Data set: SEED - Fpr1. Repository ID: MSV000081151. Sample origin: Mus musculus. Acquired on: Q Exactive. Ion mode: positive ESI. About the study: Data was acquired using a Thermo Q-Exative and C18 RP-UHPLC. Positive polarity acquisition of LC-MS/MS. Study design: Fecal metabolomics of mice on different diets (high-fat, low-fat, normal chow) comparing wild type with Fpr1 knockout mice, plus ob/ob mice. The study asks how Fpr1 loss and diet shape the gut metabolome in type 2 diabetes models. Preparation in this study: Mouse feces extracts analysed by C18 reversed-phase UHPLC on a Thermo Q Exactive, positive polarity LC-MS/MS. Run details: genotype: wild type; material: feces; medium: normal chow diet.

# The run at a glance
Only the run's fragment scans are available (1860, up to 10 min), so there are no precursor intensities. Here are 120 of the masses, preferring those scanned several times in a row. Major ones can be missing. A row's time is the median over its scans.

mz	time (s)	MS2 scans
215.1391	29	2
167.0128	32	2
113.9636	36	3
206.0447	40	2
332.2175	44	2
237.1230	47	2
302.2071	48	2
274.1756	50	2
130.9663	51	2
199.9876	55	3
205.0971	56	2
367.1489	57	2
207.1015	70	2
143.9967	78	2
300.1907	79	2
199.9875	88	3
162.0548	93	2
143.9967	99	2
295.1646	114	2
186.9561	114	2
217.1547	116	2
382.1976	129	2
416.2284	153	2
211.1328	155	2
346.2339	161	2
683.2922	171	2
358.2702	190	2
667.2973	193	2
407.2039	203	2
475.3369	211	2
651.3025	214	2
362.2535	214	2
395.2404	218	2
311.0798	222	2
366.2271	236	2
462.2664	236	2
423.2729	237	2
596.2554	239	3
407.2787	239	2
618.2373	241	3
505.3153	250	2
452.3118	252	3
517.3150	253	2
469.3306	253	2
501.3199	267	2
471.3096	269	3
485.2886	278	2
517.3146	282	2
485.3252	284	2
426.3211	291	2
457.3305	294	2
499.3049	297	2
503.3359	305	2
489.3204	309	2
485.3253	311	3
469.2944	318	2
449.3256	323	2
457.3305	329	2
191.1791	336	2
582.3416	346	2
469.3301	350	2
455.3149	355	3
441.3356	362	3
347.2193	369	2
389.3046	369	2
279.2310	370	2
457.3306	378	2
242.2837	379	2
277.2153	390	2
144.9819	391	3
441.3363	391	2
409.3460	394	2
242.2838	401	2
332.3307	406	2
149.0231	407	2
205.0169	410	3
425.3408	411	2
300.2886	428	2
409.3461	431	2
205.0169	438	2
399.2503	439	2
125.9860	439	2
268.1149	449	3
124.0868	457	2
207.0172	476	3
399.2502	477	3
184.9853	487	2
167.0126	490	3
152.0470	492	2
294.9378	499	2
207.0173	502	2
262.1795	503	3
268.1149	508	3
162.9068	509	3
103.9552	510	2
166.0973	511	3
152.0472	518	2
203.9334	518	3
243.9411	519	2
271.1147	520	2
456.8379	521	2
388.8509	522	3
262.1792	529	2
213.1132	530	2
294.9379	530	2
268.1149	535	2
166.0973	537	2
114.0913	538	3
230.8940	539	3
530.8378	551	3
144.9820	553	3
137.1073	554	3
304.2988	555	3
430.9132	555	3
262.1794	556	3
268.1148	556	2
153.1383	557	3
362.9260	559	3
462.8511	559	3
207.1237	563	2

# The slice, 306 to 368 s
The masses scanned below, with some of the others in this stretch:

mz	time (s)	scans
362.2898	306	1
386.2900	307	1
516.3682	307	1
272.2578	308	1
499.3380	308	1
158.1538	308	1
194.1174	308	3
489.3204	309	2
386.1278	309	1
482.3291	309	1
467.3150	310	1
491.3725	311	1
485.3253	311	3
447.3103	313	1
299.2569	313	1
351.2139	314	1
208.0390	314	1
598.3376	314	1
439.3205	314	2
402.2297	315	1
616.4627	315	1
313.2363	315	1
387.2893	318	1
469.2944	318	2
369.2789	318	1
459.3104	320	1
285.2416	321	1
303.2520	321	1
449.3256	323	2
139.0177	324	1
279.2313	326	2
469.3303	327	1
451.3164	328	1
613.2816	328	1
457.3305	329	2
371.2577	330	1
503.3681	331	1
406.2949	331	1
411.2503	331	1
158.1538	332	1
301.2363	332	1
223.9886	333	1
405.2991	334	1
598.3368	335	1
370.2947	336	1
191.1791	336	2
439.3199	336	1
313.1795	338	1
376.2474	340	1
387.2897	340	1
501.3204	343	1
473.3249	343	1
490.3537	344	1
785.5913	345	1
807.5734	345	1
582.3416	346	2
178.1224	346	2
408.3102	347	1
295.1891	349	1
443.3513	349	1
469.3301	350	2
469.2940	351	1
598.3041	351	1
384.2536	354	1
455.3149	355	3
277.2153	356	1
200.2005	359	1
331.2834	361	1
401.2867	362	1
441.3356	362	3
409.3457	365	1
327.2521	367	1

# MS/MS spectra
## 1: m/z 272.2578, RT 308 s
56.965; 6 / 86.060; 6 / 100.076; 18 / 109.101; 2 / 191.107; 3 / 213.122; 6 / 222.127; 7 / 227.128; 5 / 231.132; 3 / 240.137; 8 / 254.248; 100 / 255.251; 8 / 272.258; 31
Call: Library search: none. Ranked ion formulas (unconfirmed): C16H34NO2+ 0.91. The first would be C16H33NO2 as [M+H]+. Under C16H34NO2+: fragments: 254.248 C16H32NO+, 100.076 C5H10NO+, 86.060 C4H8NO+. Neutral losses: H2O to 254.248.

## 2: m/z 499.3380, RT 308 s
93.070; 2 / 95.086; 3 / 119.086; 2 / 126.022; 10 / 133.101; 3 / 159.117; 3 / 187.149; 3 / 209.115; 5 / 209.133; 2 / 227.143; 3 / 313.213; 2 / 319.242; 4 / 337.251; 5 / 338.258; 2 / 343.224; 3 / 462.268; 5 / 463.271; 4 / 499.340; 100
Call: Tentative composition C29H48NaO5+.
Fragment ions:
m/z 93.070 C7H9+
m/z 95.086 C7H11+
m/z 119.086 C9H11+
m/z 133.101 C10H13+
m/z 159.117 C12H15+
m/z 187.149 C14H19+
m/z 209.115 C10H18NaO3+
m/z 209.133 C16H17+
m/z 227.143 C16H19O+
m/z 313.213 C19H30NaO2+ (C10H18O3 lost)
m/z 337.251 C22H34NaO+ (C7H14O4 lost)
m/z 338.258 C22H35NaO+•
m/z 343.224 C20H32NaO3+ (C9H16O2 lost)
m/z 499.340 C29H48NaO5+ (precursor)

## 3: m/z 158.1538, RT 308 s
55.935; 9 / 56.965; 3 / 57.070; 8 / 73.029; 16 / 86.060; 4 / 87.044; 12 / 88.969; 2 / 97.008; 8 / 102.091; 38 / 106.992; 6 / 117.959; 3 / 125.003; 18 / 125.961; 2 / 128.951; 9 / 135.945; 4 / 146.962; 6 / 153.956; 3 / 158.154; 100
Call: Ion C9H20NO+, likely [M+H]+ of C9H19NO; structure open.

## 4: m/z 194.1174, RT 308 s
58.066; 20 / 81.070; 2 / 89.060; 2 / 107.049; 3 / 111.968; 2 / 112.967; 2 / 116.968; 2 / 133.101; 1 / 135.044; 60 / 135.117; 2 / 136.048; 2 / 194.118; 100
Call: [M]+ of C11H16NO2; best candidate, uncertain: (4-carboxyphenyl)methyl-trimethylazanium, C[N+](C)(C)Cc1ccc(C(=O)O)cc1.
Fragment ions:
m/z 58.066 C3H8N+ (C8H8O2 lost)
m/z 107.049 C7H7O+ (C4H9NO lost)
m/z 135.044 C8H7O2+ (C3H9N lost)
m/z 194.118 C11H16NO2+ (precursor)
Chance of each structure for C11H16NO2 [M]+:
(4-carboxyphenyl)methyl-trimethylazanium, C[N+](C)(C)Cc1ccc(C(=O)O)cc1 0.57
(3-carboxyphenyl)methyl-trimethylazanium, C[N+](C)(C)Cc1cccc(C(=O)O)c1 0.06
not listed 0.37

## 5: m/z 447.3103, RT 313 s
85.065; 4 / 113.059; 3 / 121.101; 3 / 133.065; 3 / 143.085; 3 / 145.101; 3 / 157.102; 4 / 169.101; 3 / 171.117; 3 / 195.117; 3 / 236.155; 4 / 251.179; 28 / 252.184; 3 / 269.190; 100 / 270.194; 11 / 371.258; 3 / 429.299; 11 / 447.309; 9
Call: Ion C27H43O5+, likely [M+H]+ of C27H42O5; structure open. Likely class: Steroids and steroid derivatives.
Fragment ions:
m/z 269.190 C19H25O+ (C8H18O4 lost)
m/z 429.299 C27H41O4+ (H2O lost)
m/z 447.309 C27H43O5+ (precursor)

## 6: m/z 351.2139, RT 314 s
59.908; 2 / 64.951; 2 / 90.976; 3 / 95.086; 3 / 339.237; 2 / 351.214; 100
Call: Tentative composition C18H32NaO5+. A better scan would help confirm this.

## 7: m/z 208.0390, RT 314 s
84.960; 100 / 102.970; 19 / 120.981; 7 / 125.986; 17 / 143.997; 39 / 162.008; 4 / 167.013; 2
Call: Likely calcium adduct ion: CaC7H10N3O2+.

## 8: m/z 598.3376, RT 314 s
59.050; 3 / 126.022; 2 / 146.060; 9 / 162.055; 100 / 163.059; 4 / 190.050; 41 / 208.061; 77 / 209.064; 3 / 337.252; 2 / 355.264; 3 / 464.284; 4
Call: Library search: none. Ranked ion formulas (unconfirmed): C31H52NO8S+ 0.20.

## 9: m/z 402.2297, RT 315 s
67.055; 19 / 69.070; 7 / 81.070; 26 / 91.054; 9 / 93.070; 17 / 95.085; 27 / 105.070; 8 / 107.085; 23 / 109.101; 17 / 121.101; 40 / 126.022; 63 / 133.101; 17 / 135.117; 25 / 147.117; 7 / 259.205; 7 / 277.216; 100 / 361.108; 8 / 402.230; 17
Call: A weak lead: FA 18:3;O amide of taurine, C20H35NO5S, [M+H]+.
Fragment ions:
m/z 67.055 C5H7+
m/z 69.070 C5H9+
m/z 81.070 C6H9+
m/z 91.054 C7H7+
m/z 93.070 C7H9+
m/z 95.085 C7H11+
m/z 105.070 C8H9+
m/z 107.085 C8H11+
m/z 109.101 C8H13+
m/z 121.101 C9H13+
m/z 126.022 C2H8NO3S+
m/z 133.101 C10H13+
m/z 135.117 C10H15+
m/z 147.117 C11H15+
m/z 259.205 C18H27O+
m/z 277.216 C18H29O2+ (C2H7NO3S lost)
m/z 402.230 C20H36NO5S+ (precursor)

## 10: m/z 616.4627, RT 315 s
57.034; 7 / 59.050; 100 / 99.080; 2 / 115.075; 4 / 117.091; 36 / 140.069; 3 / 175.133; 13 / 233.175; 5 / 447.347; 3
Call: [M+NH4]+ of C30H62O11, probably PPG (10), CC(O)COC(C)COC(C)COC(C)COC(C)COC(C)COC(C)COC(C)COC(C)COC(C)CO. Likely class: Organooxygen compounds.
Fragment ions:
m/z 57.034 C3H5O+
m/z 59.050 C3H7O+
m/z 117.091 C6H13O2+
m/z 175.133 C9H19O3+
m/z 233.175 C12H25O4+
Chance of each structure for C30H62O11 [M+NH4]+:
PPG (10), CC(O)COC(C)COC(C)COC(C)COC(C)COC(C)COC(C)COC(C)COC(C)COC(C)CO 0.81
CC(O)COC(C)COC(C)COC(C)COC(C)COCC(C)OCC(C)OCC(C)OCC(C)OCC(C)O 0.06
not listed 0.13

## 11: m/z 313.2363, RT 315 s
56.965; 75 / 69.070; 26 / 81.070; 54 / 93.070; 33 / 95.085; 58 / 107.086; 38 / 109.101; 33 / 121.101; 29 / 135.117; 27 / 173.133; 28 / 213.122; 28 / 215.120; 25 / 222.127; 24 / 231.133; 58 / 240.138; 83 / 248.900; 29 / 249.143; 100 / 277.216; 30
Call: Composition C18H33O4+; not identified further. A better scan would help confirm this.
Fragment ions:
m/z 69.070 C5H9+
m/z 81.070 C6H9+
m/z 93.070 C7H9+
m/z 95.085 C7H11+
m/z 107.086 C8H11+
m/z 109.101 C8H13+
m/z 121.101 C9H13+ (C9H20O4 lost)
m/z 135.117 C10H15+ (C8H18O4 lost)
m/z 277.216 C18H29O2+ (2 H2O lost)

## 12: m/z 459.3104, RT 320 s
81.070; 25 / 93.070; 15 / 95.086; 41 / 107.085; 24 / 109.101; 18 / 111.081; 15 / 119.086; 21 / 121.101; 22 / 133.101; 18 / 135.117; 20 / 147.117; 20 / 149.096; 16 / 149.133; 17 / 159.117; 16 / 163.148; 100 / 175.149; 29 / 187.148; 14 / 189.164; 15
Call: Ion C28H43O5+, likely [M+H]+ of C28H42O5; structure open.
Fragment ions:
m/z 81.070 C6H9+
m/z 93.070 C7H9+
m/z 95.086 C7H11+
m/z 107.085 C8H11+
m/z 109.101 C8H13+
m/z 111.081 C7H11O+
m/z 119.086 C9H11+
m/z 121.101 C9H13+
m/z 133.101 C10H13+
m/z 135.117 C10H15+
m/z 147.117 C11H15+
m/z 149.096 C10H13O+
m/z 149.133 C11H17+
m/z 159.117 C12H15+
m/z 163.148 C12H19+
m/z 175.149 C13H19+
m/z 187.148 C14H19+
m/z 189.164 C14H21+

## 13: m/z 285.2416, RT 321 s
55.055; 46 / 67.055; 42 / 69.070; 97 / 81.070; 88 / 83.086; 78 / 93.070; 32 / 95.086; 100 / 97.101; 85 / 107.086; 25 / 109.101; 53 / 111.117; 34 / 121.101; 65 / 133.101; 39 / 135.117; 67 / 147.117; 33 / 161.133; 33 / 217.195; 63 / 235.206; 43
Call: Composition C17H33O3+; not identified further. Likely class: Fatty Acyls.
Fragment ions:
m/z 55.055 C4H7+
m/z 67.055 C5H7+
m/z 69.070 C5H9+
m/z 81.070 C6H9+
m/z 83.086 C6H11+
m/z 93.070 C7H9+
m/z 95.086 C7H11+ (C10H22O3 lost)
m/z 97.101 C7H13+ (C10H20O3 lost)
m/z 107.086 C8H11+
m/z 109.101 C8H13+ (C9H20O3 lost)
m/z 111.117 C8H15+ (C9H18O3 lost)
m/z 121.101 C9H13+
m/z 133.101 C10H13+
m/z 135.117 C10H15+
m/z 147.117 C11H15+
m/z 217.195 C16H25+
m/z 235.206 C16H27O+

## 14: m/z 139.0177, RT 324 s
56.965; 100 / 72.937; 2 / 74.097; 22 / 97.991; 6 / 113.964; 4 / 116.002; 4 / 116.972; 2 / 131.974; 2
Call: Likely inorganic or metal-containing ion.

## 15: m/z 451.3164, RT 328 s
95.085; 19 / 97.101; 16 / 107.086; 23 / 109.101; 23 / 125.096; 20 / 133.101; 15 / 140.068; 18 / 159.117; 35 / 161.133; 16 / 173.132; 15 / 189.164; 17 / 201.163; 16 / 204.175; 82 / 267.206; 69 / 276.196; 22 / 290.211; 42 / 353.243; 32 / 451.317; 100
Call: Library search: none. Ranked ion formulas (unconfirmed): C25H43N2O5+ 0.80. Under C25H43N2O5+: assigned ions: 353.243 C19H33N2O4+, 290.211 C18H28NO2+, 276.196 C17H26NO2+, 267.206 C15H27N2O2+, 204.175 C14H22N+, 201.163 C15H21+, 189.164 C14H21+, 173.132 C13H17+, 161.133 C12H17+, 159.117 C12H15+, 133.101 C10H13+, 125.096 C8H13O+, 109.101 C8H13+, 107.086 C8H11+, 97.101 C7H13+, 95.085 C7H11+.

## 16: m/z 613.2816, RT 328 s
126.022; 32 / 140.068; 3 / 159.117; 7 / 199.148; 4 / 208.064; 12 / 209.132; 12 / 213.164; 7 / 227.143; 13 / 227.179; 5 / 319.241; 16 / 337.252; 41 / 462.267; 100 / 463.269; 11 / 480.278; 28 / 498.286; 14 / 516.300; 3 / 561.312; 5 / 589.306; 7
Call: Composition C26H49N2O10S2+; not identified further. Likely class: Steroids and steroid derivatives.
Fragment ions:
m/z 126.022 C2H8NO3S+
m/z 159.117 C12H15+
m/z 208.064 C7H14NO4S+
m/z 213.164 C16H21+
m/z 227.143 C16H19O+
m/z 227.179 C17H23+

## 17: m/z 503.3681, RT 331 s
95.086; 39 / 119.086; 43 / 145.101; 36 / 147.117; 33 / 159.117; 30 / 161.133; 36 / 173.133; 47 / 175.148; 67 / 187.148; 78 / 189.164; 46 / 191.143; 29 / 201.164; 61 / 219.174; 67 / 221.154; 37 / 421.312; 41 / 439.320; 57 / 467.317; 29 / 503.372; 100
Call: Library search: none. Ranked ion formulas (unconfirmed): C26H51N2O7+ 0.25. By mass alone: 173.133 C13H17+, 161.133 C12H17+, 159.117 C12H15+, 147.117 C11H15+, 145.101 C11H13+, 119.086 C9H11+, 95.086 C7H11+.

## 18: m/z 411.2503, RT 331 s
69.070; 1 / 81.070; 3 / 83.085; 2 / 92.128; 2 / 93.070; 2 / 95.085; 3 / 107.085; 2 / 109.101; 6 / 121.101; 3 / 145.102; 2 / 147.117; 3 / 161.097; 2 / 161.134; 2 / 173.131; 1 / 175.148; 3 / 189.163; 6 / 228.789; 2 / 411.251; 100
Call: Tentative composition C24H36NaO4+.
Fragment ions:
m/z 69.070 C5H9+
m/z 81.070 C6H9+
m/z 83.085 C6H11+
m/z 93.070 C7H9+
m/z 95.085 C7H11+
m/z 107.085 C8H11+
m/z 109.101 C8H13+
m/z 121.101 C9H13+
m/z 145.102 C11H13+
m/z 147.117 C11H15+
m/z 161.097 C11H13O+
m/z 175.148 C13H19+
m/z 189.163 C14H21+
m/z 411.251 C24H36NaO4+ (precursor)

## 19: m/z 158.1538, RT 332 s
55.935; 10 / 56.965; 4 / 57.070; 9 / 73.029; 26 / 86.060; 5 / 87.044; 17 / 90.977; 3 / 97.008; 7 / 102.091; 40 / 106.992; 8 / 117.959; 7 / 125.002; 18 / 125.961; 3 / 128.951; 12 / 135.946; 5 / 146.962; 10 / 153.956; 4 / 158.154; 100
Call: Ion C9H20NO+, likely [M+H]+ of C9H19NO; structure open.

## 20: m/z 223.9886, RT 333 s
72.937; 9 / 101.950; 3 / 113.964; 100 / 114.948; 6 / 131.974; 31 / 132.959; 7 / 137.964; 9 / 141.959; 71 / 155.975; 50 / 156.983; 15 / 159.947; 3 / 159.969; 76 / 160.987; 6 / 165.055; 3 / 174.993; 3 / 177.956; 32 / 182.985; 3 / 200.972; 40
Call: Likely inorganic or metal-containing ion.

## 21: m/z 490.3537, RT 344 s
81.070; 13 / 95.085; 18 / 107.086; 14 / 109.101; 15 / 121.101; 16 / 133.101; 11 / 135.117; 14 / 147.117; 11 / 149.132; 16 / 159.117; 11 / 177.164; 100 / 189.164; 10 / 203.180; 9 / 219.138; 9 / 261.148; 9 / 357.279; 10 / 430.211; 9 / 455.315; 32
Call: Ion C29H48NO5+, likely [M+NH4]+ of C29H44O5; structure open.
Fragment ions:
m/z 81.070 C6H9+
m/z 95.085 C7H11+
m/z 107.086 C8H11+
m/z 109.101 C8H13+
m/z 121.101 C9H13+
m/z 133.101 C10H13+
m/z 135.117 C10H15+
m/z 147.117 C11H15+
m/z 149.132 C11H17+
m/z 159.117 C12H15+
m/z 177.164 C13H21+
m/z 189.164 C14H21+
m/z 203.180 C15H23+
m/z 219.138 C14H19O2+
m/z 261.148 C16H21O3+
m/z 357.279 C24H37O2+ (C5H11NO3 lost)
m/z 455.315 C29H43O4+ (H2O + NH3 lost)

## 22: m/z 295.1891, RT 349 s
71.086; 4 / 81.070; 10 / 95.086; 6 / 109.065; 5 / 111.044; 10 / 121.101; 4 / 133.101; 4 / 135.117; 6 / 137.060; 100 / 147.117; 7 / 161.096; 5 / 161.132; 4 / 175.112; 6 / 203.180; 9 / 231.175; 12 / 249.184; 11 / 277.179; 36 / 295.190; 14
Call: Ion C17H27O4+, likely [M+H]+ of C17H26O4; structure open.
Fragment ions:
m/z 71.086 C5H11+
m/z 81.070 C6H9+
m/z 95.086 C7H11+
m/z 109.065 C7H9O+ (C10H18O3 lost)
m/z 111.044 C6H7O2+ (C11H20O2 lost)
m/z 133.101 C10H13+ (C7H14O4 lost)
m/z 135.117 C10H15+ (C7H12O4 lost)
m/z 137.060 C8H9O2+ (C9H18O2 lost)
m/z 147.117 C11H15+ (C6H12O4 lost)
m/z 161.096 C11H13O+ (C6H14O3 lost)
m/z 161.132 C12H17+ (C5H10O4 lost)
m/z 175.112 C12H15O+ (C5H12O3 lost)
m/z 203.180 C15H23+ (C2H4O4 lost)
m/z 231.175 C16H23O+ (CH2O2 + H2O lost)
m/z 249.184 C16H25O2+ (CH2O2 lost)
m/z 277.179 C17H25O3+ (H2O lost)
m/z 295.190 C17H27O4+ (precursor)

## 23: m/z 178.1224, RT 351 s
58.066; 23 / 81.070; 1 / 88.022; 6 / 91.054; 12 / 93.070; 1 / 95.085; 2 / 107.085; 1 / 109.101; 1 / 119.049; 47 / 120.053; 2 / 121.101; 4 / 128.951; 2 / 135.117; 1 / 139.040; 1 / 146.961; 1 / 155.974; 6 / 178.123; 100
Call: Composition C11H16NO+; not identified further.
Fragment ions:
m/z 58.066 C3H8N+ (C8H8O lost)
m/z 91.054 C7H7+ (C4H9NO lost)
m/z 95.085 C7H11+ (C4H5NO lost)
m/z 119.049 C8H7O+ (C3H9N lost)
m/z 121.101 C9H13+ (C2H3NO lost)
m/z 178.123 C11H16NO+ (precursor)
Chance of each structure for C11H16NO [M]+:
(3-formylphenyl)methyl-trimethylazanium, C[N+](C)(C)Cc1cccc(C=O)c1 0.34
(2-formylphenyl)methyl-trimethylazanium, C[N+](C)(C)Cc1ccccc1C=O 0.27
trimethyl(phenacyl)azanium, C[N+](C)(C)CC(=O)c1ccccc1 0.16
(4-formylphenyl)methyl-trimethylazanium, C[N+](C)(C)Cc1ccc(C=O)cc1 0.04
not listed 0.19

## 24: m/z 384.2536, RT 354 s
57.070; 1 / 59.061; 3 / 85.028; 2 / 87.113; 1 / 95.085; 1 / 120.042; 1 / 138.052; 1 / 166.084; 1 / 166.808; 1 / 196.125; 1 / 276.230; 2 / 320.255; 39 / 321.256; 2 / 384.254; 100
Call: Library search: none. Formula: undetermined. By mass alone: 85.028 C4H5O2+, 59.061 C2H7N2+.

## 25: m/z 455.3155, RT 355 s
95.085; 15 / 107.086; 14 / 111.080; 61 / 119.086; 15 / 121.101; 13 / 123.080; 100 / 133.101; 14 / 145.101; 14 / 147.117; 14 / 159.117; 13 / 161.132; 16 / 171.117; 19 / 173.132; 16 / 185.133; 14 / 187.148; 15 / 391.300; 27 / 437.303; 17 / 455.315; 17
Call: Ion C29H43O4+, likely [M+H]+ of C29H42O4; structure open.
Fragment ions:
m/z 95.085 C7H11+
m/z 107.086 C8H11+
m/z 111.080 C7H11O+
m/z 119.086 C9H11+
m/z 121.101 C9H13+
m/z 123.080 C8H11O+
m/z 133.101 C10H13+
m/z 145.101 C11H13+
m/z 147.117 C11H15+
m/z 159.117 C12H15+
m/z 161.132 C12H17+
m/z 171.117 C13H15+
m/z 173.132 C13H17+
m/z 185.133 C14H17+
m/z 187.148 C14H19+
m/z 391.300 C28H39O+ (CH2O2 + H2O lost)
m/z 437.303 C29H41O3+ (H2O lost)
m/z 455.315 C29H43O4+ (precursor)

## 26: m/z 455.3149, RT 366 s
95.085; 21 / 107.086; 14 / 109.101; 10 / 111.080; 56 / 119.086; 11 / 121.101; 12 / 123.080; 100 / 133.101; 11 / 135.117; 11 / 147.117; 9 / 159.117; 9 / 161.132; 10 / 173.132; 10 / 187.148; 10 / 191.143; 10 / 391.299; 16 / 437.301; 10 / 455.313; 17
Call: Ion C29H43O4+, likely [M+H]+ of C29H42O4; structure open.
Fragment ions:
m/z 95.085 C7H11+
m/z 107.086 C8H11+
m/z 109.101 C8H13+
m/z 111.080 C7H11O+
m/z 119.086 C9H11+
m/z 121.101 C9H13+
m/z 123.080 C8H11O+
m/z 133.101 C10H13+
m/z 135.117 C10H15+
m/z 147.117 C11H15+
m/z 159.117 C12H15+
m/z 161.132 C12H17+
m/z 173.132 C13H17+
m/z 187.148 C14H19+
m/z 191.143 C13H19O+
m/z 391.299 C28H39O+ (CH2O2 + H2O lost)
m/z 455.313 C29H43O4+ (precursor)

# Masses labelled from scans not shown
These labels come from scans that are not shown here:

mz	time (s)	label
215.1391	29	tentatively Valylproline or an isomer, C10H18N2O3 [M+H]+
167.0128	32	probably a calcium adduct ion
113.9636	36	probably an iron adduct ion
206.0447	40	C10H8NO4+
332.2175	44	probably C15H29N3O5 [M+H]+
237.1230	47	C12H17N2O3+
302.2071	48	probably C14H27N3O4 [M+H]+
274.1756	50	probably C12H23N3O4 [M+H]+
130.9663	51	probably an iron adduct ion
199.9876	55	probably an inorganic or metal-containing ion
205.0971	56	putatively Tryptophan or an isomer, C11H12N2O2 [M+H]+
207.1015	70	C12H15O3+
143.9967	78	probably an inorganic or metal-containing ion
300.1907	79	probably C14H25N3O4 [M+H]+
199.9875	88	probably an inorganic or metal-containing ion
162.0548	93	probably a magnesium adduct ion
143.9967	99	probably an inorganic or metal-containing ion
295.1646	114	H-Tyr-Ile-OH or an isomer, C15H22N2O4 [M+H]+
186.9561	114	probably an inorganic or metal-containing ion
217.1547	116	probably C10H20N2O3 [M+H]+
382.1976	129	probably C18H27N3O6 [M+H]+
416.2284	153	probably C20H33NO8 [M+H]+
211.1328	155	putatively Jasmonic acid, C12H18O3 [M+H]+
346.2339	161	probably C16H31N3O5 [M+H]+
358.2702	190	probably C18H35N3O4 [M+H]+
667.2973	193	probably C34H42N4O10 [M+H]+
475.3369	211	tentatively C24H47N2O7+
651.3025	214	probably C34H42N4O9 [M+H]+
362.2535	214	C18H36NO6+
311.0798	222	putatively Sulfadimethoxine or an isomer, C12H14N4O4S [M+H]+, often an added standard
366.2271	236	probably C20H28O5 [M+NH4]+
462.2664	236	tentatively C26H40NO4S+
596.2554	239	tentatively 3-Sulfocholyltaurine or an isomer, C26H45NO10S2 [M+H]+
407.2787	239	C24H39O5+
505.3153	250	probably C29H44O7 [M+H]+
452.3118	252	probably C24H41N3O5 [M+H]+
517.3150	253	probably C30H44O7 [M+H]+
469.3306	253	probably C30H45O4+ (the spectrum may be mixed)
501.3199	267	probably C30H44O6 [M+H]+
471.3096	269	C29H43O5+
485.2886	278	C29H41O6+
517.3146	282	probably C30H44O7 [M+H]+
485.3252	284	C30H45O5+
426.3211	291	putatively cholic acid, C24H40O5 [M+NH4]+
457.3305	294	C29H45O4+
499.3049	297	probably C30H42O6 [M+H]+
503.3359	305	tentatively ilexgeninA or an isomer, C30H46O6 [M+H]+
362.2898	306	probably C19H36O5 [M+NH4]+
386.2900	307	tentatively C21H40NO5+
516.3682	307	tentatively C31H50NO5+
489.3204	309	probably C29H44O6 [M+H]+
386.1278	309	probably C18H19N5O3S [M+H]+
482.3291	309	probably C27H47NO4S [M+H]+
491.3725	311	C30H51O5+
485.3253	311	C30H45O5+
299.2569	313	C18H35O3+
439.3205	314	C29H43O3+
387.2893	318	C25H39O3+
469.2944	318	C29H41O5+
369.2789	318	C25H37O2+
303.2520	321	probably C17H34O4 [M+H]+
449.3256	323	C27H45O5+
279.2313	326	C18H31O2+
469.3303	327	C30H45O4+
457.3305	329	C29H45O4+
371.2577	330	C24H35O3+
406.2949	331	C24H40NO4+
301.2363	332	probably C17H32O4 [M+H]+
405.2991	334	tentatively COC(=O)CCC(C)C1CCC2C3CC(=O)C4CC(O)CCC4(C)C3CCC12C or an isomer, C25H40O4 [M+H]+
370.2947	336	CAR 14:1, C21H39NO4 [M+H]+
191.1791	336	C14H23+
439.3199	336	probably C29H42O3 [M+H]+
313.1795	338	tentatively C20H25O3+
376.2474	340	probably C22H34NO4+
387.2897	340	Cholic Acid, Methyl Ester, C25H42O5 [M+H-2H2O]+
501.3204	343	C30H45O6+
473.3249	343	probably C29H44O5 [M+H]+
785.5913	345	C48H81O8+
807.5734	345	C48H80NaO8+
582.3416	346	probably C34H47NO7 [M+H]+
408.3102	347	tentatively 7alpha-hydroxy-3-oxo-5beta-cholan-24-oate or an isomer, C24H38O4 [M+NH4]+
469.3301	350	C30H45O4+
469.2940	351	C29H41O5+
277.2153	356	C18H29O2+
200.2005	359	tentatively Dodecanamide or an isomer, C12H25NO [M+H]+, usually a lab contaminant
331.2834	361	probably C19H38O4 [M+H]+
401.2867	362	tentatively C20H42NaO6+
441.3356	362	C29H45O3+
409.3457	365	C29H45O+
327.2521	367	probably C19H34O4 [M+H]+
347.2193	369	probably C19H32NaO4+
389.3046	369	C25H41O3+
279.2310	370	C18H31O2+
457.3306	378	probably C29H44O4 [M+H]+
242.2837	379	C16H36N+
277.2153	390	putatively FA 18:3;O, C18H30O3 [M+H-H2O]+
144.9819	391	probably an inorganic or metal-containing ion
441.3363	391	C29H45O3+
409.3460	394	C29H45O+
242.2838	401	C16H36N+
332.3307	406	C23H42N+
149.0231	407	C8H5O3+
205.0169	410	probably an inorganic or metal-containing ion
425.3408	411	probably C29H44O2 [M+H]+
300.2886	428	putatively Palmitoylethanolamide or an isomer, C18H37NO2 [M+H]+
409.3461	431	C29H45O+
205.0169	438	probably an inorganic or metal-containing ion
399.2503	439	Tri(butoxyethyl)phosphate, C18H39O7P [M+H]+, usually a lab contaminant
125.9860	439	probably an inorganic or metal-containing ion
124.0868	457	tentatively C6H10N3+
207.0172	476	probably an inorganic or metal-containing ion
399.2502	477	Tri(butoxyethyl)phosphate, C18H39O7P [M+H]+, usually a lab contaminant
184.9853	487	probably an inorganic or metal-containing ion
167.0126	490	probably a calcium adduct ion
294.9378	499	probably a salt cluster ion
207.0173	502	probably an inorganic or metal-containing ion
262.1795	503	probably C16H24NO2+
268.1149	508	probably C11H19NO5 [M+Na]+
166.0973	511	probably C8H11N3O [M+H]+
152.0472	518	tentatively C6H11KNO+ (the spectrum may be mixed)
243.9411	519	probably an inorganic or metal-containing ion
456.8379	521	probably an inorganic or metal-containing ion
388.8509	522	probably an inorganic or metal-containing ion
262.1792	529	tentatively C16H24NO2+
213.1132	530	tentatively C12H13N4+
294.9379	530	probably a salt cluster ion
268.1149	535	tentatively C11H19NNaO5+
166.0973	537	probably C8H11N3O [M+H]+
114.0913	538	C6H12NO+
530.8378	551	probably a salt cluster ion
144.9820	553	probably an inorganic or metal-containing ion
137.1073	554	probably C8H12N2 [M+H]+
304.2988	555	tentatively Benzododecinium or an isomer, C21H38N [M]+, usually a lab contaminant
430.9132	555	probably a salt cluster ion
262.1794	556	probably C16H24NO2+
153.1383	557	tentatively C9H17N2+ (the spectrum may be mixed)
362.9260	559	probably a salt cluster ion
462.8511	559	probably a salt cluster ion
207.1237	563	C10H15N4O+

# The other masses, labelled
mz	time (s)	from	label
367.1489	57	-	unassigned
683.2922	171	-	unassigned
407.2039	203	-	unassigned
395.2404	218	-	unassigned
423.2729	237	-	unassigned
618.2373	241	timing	probably [M+Na]+ of the molecule that gives 596.2554 (tentatively 3-Sulfocholyltaurine or an isomer)
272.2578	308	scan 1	unassigned
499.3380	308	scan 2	tentatively C29H48NaO5+
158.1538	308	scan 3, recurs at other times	probably C9H19NO [M+H]+ (perhaps background, or a peak's tail)
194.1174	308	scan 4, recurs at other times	tentatively (4-carboxyphenyl)methyl-trimethylazanium, C11H16NO2 [M]+, usually a lab contaminant (perhaps background, or a peak's tail)
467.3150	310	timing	probably [M+H-2H2O]+ of the molecule that gives 503.3359 (tentatively ilexgeninA or an isomer)
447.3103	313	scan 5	probably C27H42O5 [M+H]+
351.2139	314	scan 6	tentatively C18H32NaO5+
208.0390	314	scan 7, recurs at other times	probably a calcium adduct ion (perhaps background, or a peak's tail)
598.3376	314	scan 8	unassigned
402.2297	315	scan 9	tentatively FA 18:3;O amide of taurine, C20H35NO5S [M+H]+
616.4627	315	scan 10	likely PPG (10), C30H62O11 [M+NH4]+, usually a lab contaminant
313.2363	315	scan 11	probably C18H33O4+
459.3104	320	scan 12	probably C28H42O5 [M+H]+
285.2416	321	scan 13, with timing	probably [M+H-H2O]+ of the molecule that gives 303.2520 (C17H34O4)
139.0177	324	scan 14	probably an inorganic or metal-containing ion
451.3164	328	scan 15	unassigned
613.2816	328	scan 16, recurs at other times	C26H49N2O10S2+ (perhaps background, or a peak's tail)
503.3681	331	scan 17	unassigned
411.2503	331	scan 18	tentatively C24H36NaO4+
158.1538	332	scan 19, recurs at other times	probably C9H19NO [M+H]+ (perhaps background, or a peak's tail)
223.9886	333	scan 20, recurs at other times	probably an inorganic or metal-containing ion (perhaps background, or a peak's tail)
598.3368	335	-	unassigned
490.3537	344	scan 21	probably C29H44O5 [M+NH4]+
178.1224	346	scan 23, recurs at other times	C11H16NO+ (perhaps background, or a peak's tail)
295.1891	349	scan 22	probably C17H26O4 [M+H]+
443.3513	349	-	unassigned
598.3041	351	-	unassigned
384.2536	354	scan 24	unassigned
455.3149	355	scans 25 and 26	probably C29H42O4 [M+H]+
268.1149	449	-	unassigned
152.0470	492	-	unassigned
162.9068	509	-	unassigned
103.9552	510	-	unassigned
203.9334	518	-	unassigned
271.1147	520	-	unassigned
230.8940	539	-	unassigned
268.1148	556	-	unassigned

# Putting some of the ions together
- At 239 s, 2 masses probably come from one molecule, tentatively 3-Sulfocholyltaurine or an isomer (C26H45NO10S2): 596.2554 [M+H]+ and 618.2373 [M+Na]+.
- At 305 s, 2 masses probably come from one molecule, tentatively ilexgeninA or an isomer (C30H46O6): 503.3359 [M+H]+ and 467.3150 [M+H-2H2O]+.
- At 321 s, 2 masses probably come from one molecule, C17H34O4: 303.2520 [M+H]+ and 285.2416 [M+H-H2O]+.